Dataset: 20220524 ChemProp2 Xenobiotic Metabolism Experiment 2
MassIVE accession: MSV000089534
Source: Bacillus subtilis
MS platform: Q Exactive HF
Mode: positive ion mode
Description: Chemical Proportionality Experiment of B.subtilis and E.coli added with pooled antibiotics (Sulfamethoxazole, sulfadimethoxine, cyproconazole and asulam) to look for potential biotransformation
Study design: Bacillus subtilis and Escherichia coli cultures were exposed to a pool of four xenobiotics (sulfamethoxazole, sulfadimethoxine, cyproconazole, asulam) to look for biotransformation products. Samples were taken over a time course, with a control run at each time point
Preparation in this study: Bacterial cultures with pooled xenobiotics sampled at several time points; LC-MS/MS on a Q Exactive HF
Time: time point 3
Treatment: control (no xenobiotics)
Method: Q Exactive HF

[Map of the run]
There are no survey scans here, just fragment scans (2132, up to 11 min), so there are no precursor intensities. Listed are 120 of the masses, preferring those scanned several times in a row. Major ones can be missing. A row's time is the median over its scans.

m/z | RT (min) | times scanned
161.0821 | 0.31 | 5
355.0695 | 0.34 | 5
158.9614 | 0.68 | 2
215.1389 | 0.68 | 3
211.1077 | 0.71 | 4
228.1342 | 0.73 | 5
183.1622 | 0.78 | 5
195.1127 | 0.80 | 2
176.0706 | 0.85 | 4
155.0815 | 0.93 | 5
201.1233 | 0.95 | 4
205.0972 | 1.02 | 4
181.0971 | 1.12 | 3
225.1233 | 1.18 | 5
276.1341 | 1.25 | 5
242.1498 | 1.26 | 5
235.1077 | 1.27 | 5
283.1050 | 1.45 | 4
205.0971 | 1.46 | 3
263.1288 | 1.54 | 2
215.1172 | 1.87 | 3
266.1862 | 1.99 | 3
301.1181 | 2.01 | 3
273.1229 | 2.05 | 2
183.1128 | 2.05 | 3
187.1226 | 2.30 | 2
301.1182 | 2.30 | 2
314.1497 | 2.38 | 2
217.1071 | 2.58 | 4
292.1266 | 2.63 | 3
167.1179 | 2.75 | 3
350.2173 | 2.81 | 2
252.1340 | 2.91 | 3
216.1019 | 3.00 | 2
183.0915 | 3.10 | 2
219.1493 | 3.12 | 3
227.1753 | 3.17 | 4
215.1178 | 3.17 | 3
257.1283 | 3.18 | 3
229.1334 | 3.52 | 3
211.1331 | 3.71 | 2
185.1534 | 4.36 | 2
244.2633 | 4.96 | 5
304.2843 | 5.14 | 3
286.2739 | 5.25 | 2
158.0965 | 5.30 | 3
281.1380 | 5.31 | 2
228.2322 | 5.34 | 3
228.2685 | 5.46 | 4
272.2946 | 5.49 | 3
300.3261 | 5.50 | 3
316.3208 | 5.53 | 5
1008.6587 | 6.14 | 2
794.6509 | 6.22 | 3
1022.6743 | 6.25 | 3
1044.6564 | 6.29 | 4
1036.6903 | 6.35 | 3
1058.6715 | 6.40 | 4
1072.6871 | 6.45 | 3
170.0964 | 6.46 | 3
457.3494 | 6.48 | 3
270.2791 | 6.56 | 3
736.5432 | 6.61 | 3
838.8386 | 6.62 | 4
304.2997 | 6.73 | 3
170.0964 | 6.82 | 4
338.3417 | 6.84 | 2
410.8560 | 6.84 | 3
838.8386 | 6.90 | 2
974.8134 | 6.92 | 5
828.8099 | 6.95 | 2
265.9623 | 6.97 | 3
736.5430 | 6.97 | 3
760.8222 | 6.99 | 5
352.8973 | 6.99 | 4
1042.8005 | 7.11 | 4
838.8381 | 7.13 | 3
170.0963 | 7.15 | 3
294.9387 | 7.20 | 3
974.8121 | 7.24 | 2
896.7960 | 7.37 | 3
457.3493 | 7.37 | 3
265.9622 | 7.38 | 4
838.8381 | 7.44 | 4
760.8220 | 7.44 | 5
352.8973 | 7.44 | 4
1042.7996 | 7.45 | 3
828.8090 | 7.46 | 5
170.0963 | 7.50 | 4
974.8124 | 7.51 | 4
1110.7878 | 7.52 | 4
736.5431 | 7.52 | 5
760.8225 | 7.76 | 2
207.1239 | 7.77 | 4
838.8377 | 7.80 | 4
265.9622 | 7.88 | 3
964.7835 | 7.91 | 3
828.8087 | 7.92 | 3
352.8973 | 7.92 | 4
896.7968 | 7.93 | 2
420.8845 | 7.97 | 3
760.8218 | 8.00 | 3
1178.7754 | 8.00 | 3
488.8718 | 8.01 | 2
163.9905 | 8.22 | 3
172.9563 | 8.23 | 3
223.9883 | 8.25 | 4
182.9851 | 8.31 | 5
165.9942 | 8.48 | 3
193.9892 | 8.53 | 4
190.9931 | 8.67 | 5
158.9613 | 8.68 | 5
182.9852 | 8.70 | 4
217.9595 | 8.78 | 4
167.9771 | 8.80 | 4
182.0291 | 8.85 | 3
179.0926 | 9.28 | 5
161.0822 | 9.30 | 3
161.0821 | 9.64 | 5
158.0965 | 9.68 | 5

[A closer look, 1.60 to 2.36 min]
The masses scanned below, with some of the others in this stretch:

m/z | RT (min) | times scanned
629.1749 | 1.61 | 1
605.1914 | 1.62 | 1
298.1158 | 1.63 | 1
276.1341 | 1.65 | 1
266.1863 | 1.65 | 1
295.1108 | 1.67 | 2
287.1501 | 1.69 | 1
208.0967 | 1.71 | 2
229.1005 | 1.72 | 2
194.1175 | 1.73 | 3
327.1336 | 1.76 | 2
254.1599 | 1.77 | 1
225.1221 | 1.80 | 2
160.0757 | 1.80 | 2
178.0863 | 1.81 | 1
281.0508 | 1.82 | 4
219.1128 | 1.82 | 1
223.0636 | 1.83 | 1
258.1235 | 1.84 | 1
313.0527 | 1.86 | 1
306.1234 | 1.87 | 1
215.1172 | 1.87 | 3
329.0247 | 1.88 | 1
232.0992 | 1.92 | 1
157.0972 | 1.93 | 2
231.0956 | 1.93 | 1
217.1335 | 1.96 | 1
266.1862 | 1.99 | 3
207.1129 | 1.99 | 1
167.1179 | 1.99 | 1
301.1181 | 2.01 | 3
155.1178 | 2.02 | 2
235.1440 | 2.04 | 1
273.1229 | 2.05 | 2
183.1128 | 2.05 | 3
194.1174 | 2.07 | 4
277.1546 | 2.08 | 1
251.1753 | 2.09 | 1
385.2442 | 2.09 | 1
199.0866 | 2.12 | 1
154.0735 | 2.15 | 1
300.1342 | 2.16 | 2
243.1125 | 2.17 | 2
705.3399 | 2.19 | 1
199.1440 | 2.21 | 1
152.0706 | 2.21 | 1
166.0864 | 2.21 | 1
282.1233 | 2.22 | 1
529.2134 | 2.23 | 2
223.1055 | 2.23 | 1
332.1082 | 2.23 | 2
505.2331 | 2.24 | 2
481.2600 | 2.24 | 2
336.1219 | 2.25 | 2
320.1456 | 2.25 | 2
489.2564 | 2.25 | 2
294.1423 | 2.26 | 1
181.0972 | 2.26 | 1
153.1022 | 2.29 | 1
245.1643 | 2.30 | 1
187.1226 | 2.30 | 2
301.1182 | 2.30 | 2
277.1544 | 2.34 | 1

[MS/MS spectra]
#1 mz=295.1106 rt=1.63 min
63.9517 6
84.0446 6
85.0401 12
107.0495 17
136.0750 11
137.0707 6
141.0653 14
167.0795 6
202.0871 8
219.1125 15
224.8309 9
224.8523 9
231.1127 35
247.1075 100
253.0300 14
[M+H]+ of C14H18N2O3S; probably CSCCC1NC(=O)C(Cc2ccc(O)cc2)NC1=O or a near isomer. (p = 0.74). Likely class: Carboxylic acids and derivatives.
Assigned peaks: 247.1075: C13H15N2O3+ loss of CH4S; 231.1127: C13H15N2O2+ loss of CH4OS; 219.1125: C12H15N2O2+ loss of C2H4OS; 202.0871: C12H12NO2+ loss of C2H7NOS; 141.0653: C6H9N2O2+ loss of C8H10OS; 137.0707: C7H9N2O+ loss of C7H10O2S; 136.0750: C8H10NO+ loss of C6H9NO2S; 107.0495: C7H7O+ loss of C7H12N2O2S; 85.0401: C3H5N2O+; 84.0446: C4H6NO+

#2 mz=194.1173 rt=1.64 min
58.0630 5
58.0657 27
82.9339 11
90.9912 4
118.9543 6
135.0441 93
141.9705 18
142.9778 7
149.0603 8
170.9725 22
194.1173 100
Ion C11H16NO2+, likely [M+H]+ of C11H15NO2; structure open. This scan alone may not settle the call. (p = 0.84).
Assigned peaks: 194.1173: precursor; 149.0603: C9H9O2+ loss of C2H7N; 135.0441: C8H7O2+ loss of C3H9N; 58.0657: C3H8N+ loss of C8H8O2
Candidates for C11H15NO2 [M+H]+, with the chance of each: 0.08 3,4-Methylenedioxy-N-methylamphetamine (MDMA), CNC(C)Cc1ccc2c(c1)OCO2; 0.04 1,3-Benzodioxolylbutanamine, CCC(N)Cc1ccc2c(c1)OCO2; 0.88 not listed

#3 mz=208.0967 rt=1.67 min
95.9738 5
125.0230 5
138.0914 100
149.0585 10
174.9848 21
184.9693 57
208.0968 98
Ion C11H14NO3+, likely [M+H]+ of C11H13NO3; structure open. This scan alone may not settle the call. (p = 0.73).
Assigned peaks: 208.0968: precursor; 138.0914: C8H12NO+ loss of C3H2O2; 125.0230: C6H5O3+ loss of C5H9N

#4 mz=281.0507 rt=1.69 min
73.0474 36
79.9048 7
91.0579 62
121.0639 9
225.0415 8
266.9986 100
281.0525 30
Reads as siloxane background ion. (p = 0.95)

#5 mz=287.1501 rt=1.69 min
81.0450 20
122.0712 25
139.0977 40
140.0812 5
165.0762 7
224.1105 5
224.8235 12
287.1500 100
Ion C15H19N4O2+, likely [M+H]+ of C15H18N4O2; structure open. (p = 0.94).
Assigned peaks: 287.1500: precursor; 165.0762: C7H9N4O+ loss of C8H10O; 140.0812: C6H10N3O+ loss of C9H9NO; 139.0977: C6H11N4+ loss of C9H8O2; 122.0712: C6H8N3+ loss of C9H11NO2; 81.0450: C4H5N2+
Candidates for C15H18N4O2 [M+H]+, with the chance of each: 0.23 Cc1ncc(CNC(=O)C(O)Cc2ccccc2)c(N)n1 (in silico); 0.77 not listed

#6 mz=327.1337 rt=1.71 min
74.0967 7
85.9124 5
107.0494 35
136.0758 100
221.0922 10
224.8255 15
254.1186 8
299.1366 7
[M+H]+ of C18H18N2O4; probably O=C1NC(Cc2ccc(O)cc2)C(=O)NC1Cc1ccc(O)cc1 or a near isomer. (p = 0.79). Likely class: Carboxylic acids and derivatives.
Assigned peaks: 254.1186: C16H16NO2+ loss of C2H3NO2; 221.0922: C11H13N2O3+ loss of C7H6O; 136.0758: C8H10NO+ loss of C10H9NO3; 107.0494: C7H7O+; 74.0967: C4H12N+

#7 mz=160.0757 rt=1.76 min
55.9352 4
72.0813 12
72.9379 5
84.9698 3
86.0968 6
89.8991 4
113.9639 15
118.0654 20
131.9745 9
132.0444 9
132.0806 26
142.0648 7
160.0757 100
The ion is C10H10NO+. (p = 1.00).
Assigned peaks: 160.0757: precursor; 142.0648: C10H8N+ loss of H2O; 132.0806: C9H10N+ loss of CO; 132.0444: C8H6NO+ loss of C2H4; 118.0654: C8H8N+ loss of C2H2O
Candidates for C10H9NO [M+H]+, with the chance of each: 0.39 Indole-3-acetaldehyde, O=CCc1c[nH]c2ccccc12; 0.61 not listed

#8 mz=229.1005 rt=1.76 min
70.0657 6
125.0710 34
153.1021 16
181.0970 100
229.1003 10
The ion is C10H17N2O2S+. (p = 1.00).
Assigned peaks: 229.1003: precursor; 181.0970: C9H13N2O2+ loss of CH4S; 153.1021: C8H13N2O+ loss of C2H4OS; 125.0710: C6H9N2O+ loss of C4H8OS; 70.0657: C4H8N+ loss of C6H9NO2S

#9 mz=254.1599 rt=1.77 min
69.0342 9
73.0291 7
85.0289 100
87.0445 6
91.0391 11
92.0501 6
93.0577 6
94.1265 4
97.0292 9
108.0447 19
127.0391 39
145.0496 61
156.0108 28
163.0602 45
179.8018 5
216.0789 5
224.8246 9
Ion C10H24NO6+, likely [M+NH4]+ of C10H20O6; structure open. (p = 0.95).
Assigned peaks: 127.0391: C6H7O3+; 97.0292: C5H5O2+; 91.0391: C3H7O3+ loss of C7H17NO3; 87.0445: C4H7O2+; 85.0289: C4H5O2+; 73.0291: C3H5O2+; 69.0342: C4H5O+
Candidates for C10H20O6 [M+NH4]+, with the chance of each: 0.29 Butyl-a-glucopyranoside, CCCCOC1OC(CO)C(O)C(O)C1O; 0.09 2-butan-2-yloxy-6-(hydroxymethyl)oxane-3,4,5-triol, CCC(C)OC1OC(CO)C(O)C(O)C1O; 0.07 2-(hydroxymethyl)-6-(2-methylpropoxy)oxane-3,4,5-triol, CC(C)COC1OC(CO)C(O)C(O)C1O; 0.03 n-butyl-beta-d-fructopyranoside, CCCCOC1(CO)OCC(O)C(O)C1O; 0.52 not listed

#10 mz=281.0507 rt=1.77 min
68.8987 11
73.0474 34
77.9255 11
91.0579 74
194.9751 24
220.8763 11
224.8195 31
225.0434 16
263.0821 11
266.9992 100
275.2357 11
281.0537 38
Reads as siloxane background ion. (p = 0.95)

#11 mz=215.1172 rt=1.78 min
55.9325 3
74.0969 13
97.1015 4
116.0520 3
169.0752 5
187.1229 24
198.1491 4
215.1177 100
Ion formula probably C13H15N2O+. (p = 0.83).
Assigned peaks: 215.1177: precursor; 187.1229: C12H15N2+ loss of CO; 169.0752: C11H9N2+ loss of C2H6O

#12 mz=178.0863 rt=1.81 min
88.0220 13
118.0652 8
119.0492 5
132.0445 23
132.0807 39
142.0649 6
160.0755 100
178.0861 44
Ion C10H12NO2+, likely [M+H]+ of C10H11NO2; structure open. (p = 0.90).
Assigned peaks: 178.0861: precursor; 160.0755: C10H10NO+ loss of H2O; 142.0649: C10H8N+ loss of 2 H2O; 132.0807: C9H10N+ loss of CH2O2; 132.0445: C8H6NO+ loss of C2H6O; 119.0492: C8H7O+ loss of C2H5NO; 118.0652: C8H8N+ loss of C2H4O2
Candidates for C10H11NO2 [M+H]+, with the chance of each: 0.09 3-(2-hydroxyethyl)-1,3-dihydroindol-2-one, O=C1Nc2ccccc2C1CCO; 0.08 3-hydroxy-1,3,4,5-tetrahydro-1-benzazepin-2-one, O=C1Nc2ccccc2CCC1O; 0.04 3a-Hydroxyfuroindoline, OC12CCOC1Nc1ccccc12; 0.03 CC1c2ccccc2NC(=O)C1O (in silico); 0.76 not listed

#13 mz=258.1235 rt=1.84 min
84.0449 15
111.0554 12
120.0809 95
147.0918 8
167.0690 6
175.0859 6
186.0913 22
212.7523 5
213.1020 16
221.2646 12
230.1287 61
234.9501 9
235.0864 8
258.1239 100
The ion is C14H16N3O2+. (p = 1.00). Likely class: Carboxylic acids and derivatives.
Assigned peaks: 258.1239: precursor; 230.1287: C13H16N3O+ loss of CO; 213.1020: C13H13N2O+ loss of CH3NO; 186.0913: C12H12NO+ loss of C2H4N2O; 175.0859: C10H11N2O+ loss of C4H5NO; 147.0918: C9H11N2+ loss of C5H5NO2; 120.0809: C8H10N+ loss of C6H6N2O2; 111.0554: C5H7N2O+ loss of C9H9NO; 84.0449: C4H6NO+ loss of C10H10N2O

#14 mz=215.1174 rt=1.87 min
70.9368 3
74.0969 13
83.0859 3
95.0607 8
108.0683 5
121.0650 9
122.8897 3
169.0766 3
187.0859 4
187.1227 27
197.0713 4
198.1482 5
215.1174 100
Ion C13H15N2O+, likely [M+H]+ of C13H14N2O; structure open. (p = 0.82).
Assigned peaks: 215.1174: precursor; 187.1227: C12H15N2+ loss of CO; 187.0859: C11H11N2O+ loss of C2H4; 169.0766: C11H9N2+ loss of C2H6O; 121.0650: C8H9O+ loss of C5H6N2; 108.0683: C6H8N2+•; 95.0607: C5H7N2+ loss of C8H8O; 83.0859: C6H11+ loss of C7H4N2O

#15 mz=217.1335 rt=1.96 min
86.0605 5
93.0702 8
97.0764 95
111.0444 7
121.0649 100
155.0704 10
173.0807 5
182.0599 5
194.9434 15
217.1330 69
The ion is C13H17N2O+. (p = 0.98).
Assigned peaks: 217.1330: precursor; 121.0649: C8H9O+ loss of C5H8N2; 97.0764: C5H9N2+ loss of C8H8O; 93.0702: C7H9+ loss of C6H8N2O; 86.0605: C4H8NO+ loss of C9H9N

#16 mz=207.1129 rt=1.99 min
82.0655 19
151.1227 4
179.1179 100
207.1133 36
The ion is C11H15N2O2+. (p = 0.99).
Assigned peaks: 207.1133: precursor; 179.1179: C10H15N2O+ loss of CO; 151.1227: C9H15N2+ loss of C2O2; 82.0655: C5H8N+ loss of C6H7NO2
Candidates for C11H16N2O3 [M+H-H2O]+, with the chance of each: 0.13 O=C(O)C1CCCN1C(=O)C1=NCCCC1 (in silico); 0.87 not listed

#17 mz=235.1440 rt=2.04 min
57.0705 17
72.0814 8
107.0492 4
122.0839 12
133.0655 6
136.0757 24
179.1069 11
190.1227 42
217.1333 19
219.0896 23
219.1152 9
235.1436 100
The ion is C13H19N2O2+. (p = 0.97).
Assigned peaks: 235.1436: precursor; 217.1333: C13H17N2O+ loss of H2O; 190.1227: C12H16NO+ loss of CH3NO; 179.1069: C11H15O2+ loss of C2H4N2; 136.0757: C8H10NO+ loss of C5H9NO; 133.0655: C9H9O+ loss of C4H10N2O; 122.0839: C7H10N2+•; 107.0492: C7H7O+ loss of C6H12N2O; 72.0814: C4H10N+ loss of C9H9NO2; 57.0705: C4H9+ loss of C9H10N2O2

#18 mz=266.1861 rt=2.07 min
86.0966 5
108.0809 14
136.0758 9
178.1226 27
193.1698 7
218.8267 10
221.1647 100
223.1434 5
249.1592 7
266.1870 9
Ion formula probably C14H24N3O2+. (p = 0.82).
Assigned peaks: 266.1870: precursor; 249.1592: C14H21N2O2+ loss of NH3; 223.1434: C12H19N2O2+ loss of C2H5N; 221.1647: C13H21N2O+ loss of CH3NO; 193.1698: C12H21N2+ loss of C2H3NO2; 178.1226: C11H16NO+ loss of C3H8N2O; 136.0758: C8H10NO+ loss of C6H14N2O; 108.0809: C7H10N+ loss of C7H14N2O2; 86.0966: C5H12N+ loss of C9H12N2O2

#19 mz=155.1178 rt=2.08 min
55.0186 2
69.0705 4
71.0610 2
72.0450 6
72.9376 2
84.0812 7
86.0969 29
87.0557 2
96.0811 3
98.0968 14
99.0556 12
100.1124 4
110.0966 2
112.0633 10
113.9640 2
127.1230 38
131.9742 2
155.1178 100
The ion is C8H15N2O+. (p = 1.00).
Assigned peaks: 155.1178: precursor; 127.1230: C7H15N2+ loss of CO; 110.0966: C7H12N+ loss of CH3NO; 100.1124: C6H14N+ loss of C2HNO; 99.0556: C4H7N2O+ loss of C4H8; 98.0968: C6H12N+ loss of C2H3NO; 96.0811: C6H10N+ loss of C2H5NO; 87.0557: C3H7N2O+ loss of C5H8; 86.0969: C5H12N+ loss of C3H3NO; 84.0812: C5H10N+ loss of C3H5NO; 72.0450: C3H6NO+ loss of C5H9N; 71.0610: C3H7N2+ loss of C5H8O; 69.0705: C5H9+ loss of C3H6N2O; 55.0186: C3H3O+ loss of C5H12N2

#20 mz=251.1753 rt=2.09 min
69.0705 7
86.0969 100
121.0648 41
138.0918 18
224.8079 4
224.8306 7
Ion C14H23N2O2+, likely [M+H]+ of C14H22N2O2; structure open. (p = 1.00). Likely class: Carboxylic acids and derivatives.
Assigned peaks: 138.0918: C8H12NO+ loss of C6H11NO; 121.0648: C8H9O+ loss of C6H14N2O; 86.0969: C5H12N+ loss of C9H11NO2; 69.0705: C5H9+ loss of C9H14N2O2

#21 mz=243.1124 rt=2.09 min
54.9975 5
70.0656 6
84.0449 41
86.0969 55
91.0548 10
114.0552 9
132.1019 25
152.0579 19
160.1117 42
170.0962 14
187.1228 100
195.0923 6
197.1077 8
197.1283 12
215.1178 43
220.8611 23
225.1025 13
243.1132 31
Ion formula probably C14H15N2O2+. (p = 0.72). Likely class: Carboxylic acids and derivatives.
Assigned peaks: 243.1132: precursor; 225.1025: C14H13N2O+ loss of H2O; 215.1178: C13H15N2O+ loss of CO; 197.1077: C13H13N2+ loss of CH2O2; 195.0923: C13H11N2+ loss of CH4O2; 187.1228: C12H15N2+ loss of C2O2; 170.0962: C12H12N+ loss of C2H3NO2; 160.1117: C11H14N+ loss of C3HNO2; 152.0579: C7H8N2O2+•; 114.0552: C5H8NO2+ loss of C9H7N; 91.0548: C7H7+ loss of C7H8N2O2; 84.0449: C4H6NO+ loss of C10H9NO; 70.0656: C4H8N+ loss of C10H7NO2

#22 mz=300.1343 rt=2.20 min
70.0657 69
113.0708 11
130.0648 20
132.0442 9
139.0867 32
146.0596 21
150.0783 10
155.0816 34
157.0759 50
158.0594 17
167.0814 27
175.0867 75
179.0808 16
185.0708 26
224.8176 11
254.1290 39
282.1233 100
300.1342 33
[M+H]+ of C16H17N3O3; a weak lead is O=C1C2CC3(O)c4ccccc4NC3N2C(=O)C2CCCN12 or something close to it. (p = 0.53). Likely class: Indoles and derivatives.
Assigned peaks: 300.1342: precursor; 282.1233: C16H16N3O2+ loss of H2O; 254.1290: C15H16N3O+ loss of CH2O2; 185.0708: C11H9N2O+ loss of C5H9NO2; 179.0808: C9H11N2O2+ loss of C7H7NO; 175.0867: C10H11N2O+ loss of C6H7NO2; 167.0814: C8H11N2O2+ loss of C8H7NO; 158.0594: C10H8NO+ loss of C6H10N2O2; 157.0759: C10H9N2+ loss of C6H9NO3; 155.0816: C7H11N2O2+ loss of C9H7NO; 146.0596: C9H8NO+ loss of C7H10N2O2; 139.0867: C7H11N2O+ loss of C9H7NO2; 132.0442: C8H6NO+ loss of C8H12N2O2; 130.0648: C9H8N+ loss of C7H10N2O3; 113.0708: C5H9N2O+ loss of C11H9NO2; 70.0657: C4H8N+

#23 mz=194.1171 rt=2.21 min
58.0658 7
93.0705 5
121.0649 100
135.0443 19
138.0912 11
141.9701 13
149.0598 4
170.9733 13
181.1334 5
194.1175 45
Ion C11H16NO2+, likely [M+H]+ of C11H15NO2; structure open. (p = 0.73).
Assigned peaks: 194.1175: precursor; 149.0598: C9H9O2+ loss of C2H7N; 138.0912: C8H12NO+ loss of C3H4O; 135.0443: C8H7O2+ loss of C3H9N; 121.0649: C8H9O+ loss of C3H7NO; 93.0705: C7H9+ loss of C4H7NO2; 58.0658: C3H8N+ loss of C8H8O2

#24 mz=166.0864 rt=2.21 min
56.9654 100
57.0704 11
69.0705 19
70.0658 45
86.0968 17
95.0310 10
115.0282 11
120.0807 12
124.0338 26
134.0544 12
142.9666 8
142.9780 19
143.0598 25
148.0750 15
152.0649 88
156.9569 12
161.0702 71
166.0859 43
Ion formula probably C9H12NO2+. Some main peaks are unassigned, so the spectrum may be mixed.

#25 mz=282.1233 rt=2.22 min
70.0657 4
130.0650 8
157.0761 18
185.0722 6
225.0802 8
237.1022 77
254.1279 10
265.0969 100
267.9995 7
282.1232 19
Ion C16H16N3O2+, likely [M+H]+ of C16H15N3O2; structure open. (p = 0.77).
Assigned peaks: 282.1232: precursor; 265.0969: C16H13N2O2+ loss of NH3; 237.1022: C15H13N2O+ loss of CH3NO; 157.0761: C10H9N2+ loss of C6H7NO2; 130.0650: C9H8N+ loss of C7H8N2O2; 70.0657: C4H8N+
Candidates for C16H15N3O2 [M+H]+, with the chance of each: 0.27 O=C1NC(=Cc2c[nH]c3ccccc23)C(=O)N2CCCC12; 0.73 not listed

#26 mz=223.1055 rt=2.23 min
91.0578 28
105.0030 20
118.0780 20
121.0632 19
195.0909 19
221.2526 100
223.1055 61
The ion is C9H16N2NaO3+. This ion alone may not settle the call. Some main peaks are unassigned, so the spectrum may be mixed.

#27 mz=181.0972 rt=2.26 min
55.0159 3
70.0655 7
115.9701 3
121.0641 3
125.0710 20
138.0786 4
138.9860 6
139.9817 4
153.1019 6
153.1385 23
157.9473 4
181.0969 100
Ion formula probably C9H13N2O2+. This scan alone may not settle the call.

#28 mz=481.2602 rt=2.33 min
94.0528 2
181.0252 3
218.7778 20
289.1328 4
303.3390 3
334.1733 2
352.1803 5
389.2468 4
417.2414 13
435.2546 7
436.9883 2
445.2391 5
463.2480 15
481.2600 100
Mass differences fit 2 H2O to 445.2391, CH2O2 to 435.2546.

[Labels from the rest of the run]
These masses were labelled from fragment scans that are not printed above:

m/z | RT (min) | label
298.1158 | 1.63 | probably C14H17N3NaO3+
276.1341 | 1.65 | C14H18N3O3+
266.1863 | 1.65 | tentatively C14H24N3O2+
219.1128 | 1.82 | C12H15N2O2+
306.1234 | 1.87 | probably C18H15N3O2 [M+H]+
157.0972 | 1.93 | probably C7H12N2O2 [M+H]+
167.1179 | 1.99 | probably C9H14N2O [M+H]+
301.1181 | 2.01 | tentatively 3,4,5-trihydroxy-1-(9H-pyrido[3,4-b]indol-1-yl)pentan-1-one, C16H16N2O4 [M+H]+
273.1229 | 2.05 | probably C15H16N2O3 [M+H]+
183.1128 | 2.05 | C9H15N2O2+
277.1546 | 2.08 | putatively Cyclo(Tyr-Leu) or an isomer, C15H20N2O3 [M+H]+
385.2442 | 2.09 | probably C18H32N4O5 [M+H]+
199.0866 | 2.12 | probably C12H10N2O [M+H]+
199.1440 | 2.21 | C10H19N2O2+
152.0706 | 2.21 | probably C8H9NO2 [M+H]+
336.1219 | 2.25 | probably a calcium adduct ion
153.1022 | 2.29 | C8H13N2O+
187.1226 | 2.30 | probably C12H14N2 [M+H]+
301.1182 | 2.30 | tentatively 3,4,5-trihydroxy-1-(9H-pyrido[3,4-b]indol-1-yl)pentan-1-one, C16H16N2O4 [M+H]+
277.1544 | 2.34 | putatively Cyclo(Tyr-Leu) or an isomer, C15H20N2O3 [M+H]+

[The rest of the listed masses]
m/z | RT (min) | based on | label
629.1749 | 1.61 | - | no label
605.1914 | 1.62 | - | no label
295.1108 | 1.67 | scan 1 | likely CSCCC1NC(=O)C(Cc2ccc(O)cc2)NC1=O or an isomer, C14H18N2O3S [M+H]+
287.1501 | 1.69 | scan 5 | probably C15H18N4O2 [M+H]+
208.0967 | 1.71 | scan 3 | probably C11H13NO3 [M+H]+
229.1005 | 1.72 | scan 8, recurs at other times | C10H17N2O2S+ (perhaps background, or a peak's tail)
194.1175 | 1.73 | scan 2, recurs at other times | probably C11H15NO2 [M+H]+ (perhaps background, or a peak's tail)
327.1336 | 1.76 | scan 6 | likely O=C1NC(Cc2ccc(O)cc2)C(=O)NC1Cc1ccc(O)cc1 or an isomer, C18H18N2O4 [M+H]+
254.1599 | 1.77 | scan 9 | probably C10H20O6 [M+NH4]+
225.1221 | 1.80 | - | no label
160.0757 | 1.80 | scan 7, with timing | probably [M+H-H2O]+ of the molecule that gives 178.0863 (C10H11NO2)
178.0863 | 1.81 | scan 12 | probably C10H11NO2 [M+H]+
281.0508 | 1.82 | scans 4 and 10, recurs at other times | probably a siloxane background ion (perhaps background, or a peak's tail)
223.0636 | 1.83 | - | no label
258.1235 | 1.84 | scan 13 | C14H16N3O2+
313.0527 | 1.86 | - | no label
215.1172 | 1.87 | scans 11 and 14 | probably C13H14N2O [M+H]+
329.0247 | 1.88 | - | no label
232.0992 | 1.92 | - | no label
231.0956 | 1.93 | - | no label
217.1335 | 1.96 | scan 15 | C13H17N2O+
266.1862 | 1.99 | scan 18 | tentatively C14H24N3O2+
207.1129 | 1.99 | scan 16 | C11H15N2O2+
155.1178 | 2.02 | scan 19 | C8H15N2O+
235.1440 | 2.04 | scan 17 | C13H19N2O2+
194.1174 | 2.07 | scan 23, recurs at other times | probably C11H15NO2 [M+H]+ (perhaps background, or a peak's tail)
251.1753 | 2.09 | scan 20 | probably C14H22N2O2 [M+H]+
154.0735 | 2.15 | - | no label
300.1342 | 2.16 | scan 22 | tentatively O=C1C2CC3(O)c4ccccc4NC3N2C(=O)C2CCCN12 or an isomer, C16H17N3O3 [M+H]+
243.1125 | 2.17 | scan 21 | tentatively C14H15N2O2+
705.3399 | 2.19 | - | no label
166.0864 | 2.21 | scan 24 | tentatively C9H12NO2+ (the spectrum may be mixed)
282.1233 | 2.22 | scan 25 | probably C16H15N3O2 [M+H]+
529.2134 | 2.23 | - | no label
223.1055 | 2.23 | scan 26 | probably C9H16N2NaO3+ (the spectrum may be mixed)
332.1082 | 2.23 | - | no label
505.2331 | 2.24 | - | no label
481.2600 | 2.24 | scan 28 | no label
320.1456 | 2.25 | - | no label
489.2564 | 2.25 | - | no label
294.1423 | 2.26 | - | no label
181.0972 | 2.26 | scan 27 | tentatively C9H13N2O2+
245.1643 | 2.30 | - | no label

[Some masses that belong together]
- At 1.81 min, 2 masses probably come from one molecule, C10H11NO2: 178.0863 [M+H]+ and 160.0757 [M+H-H2O]+.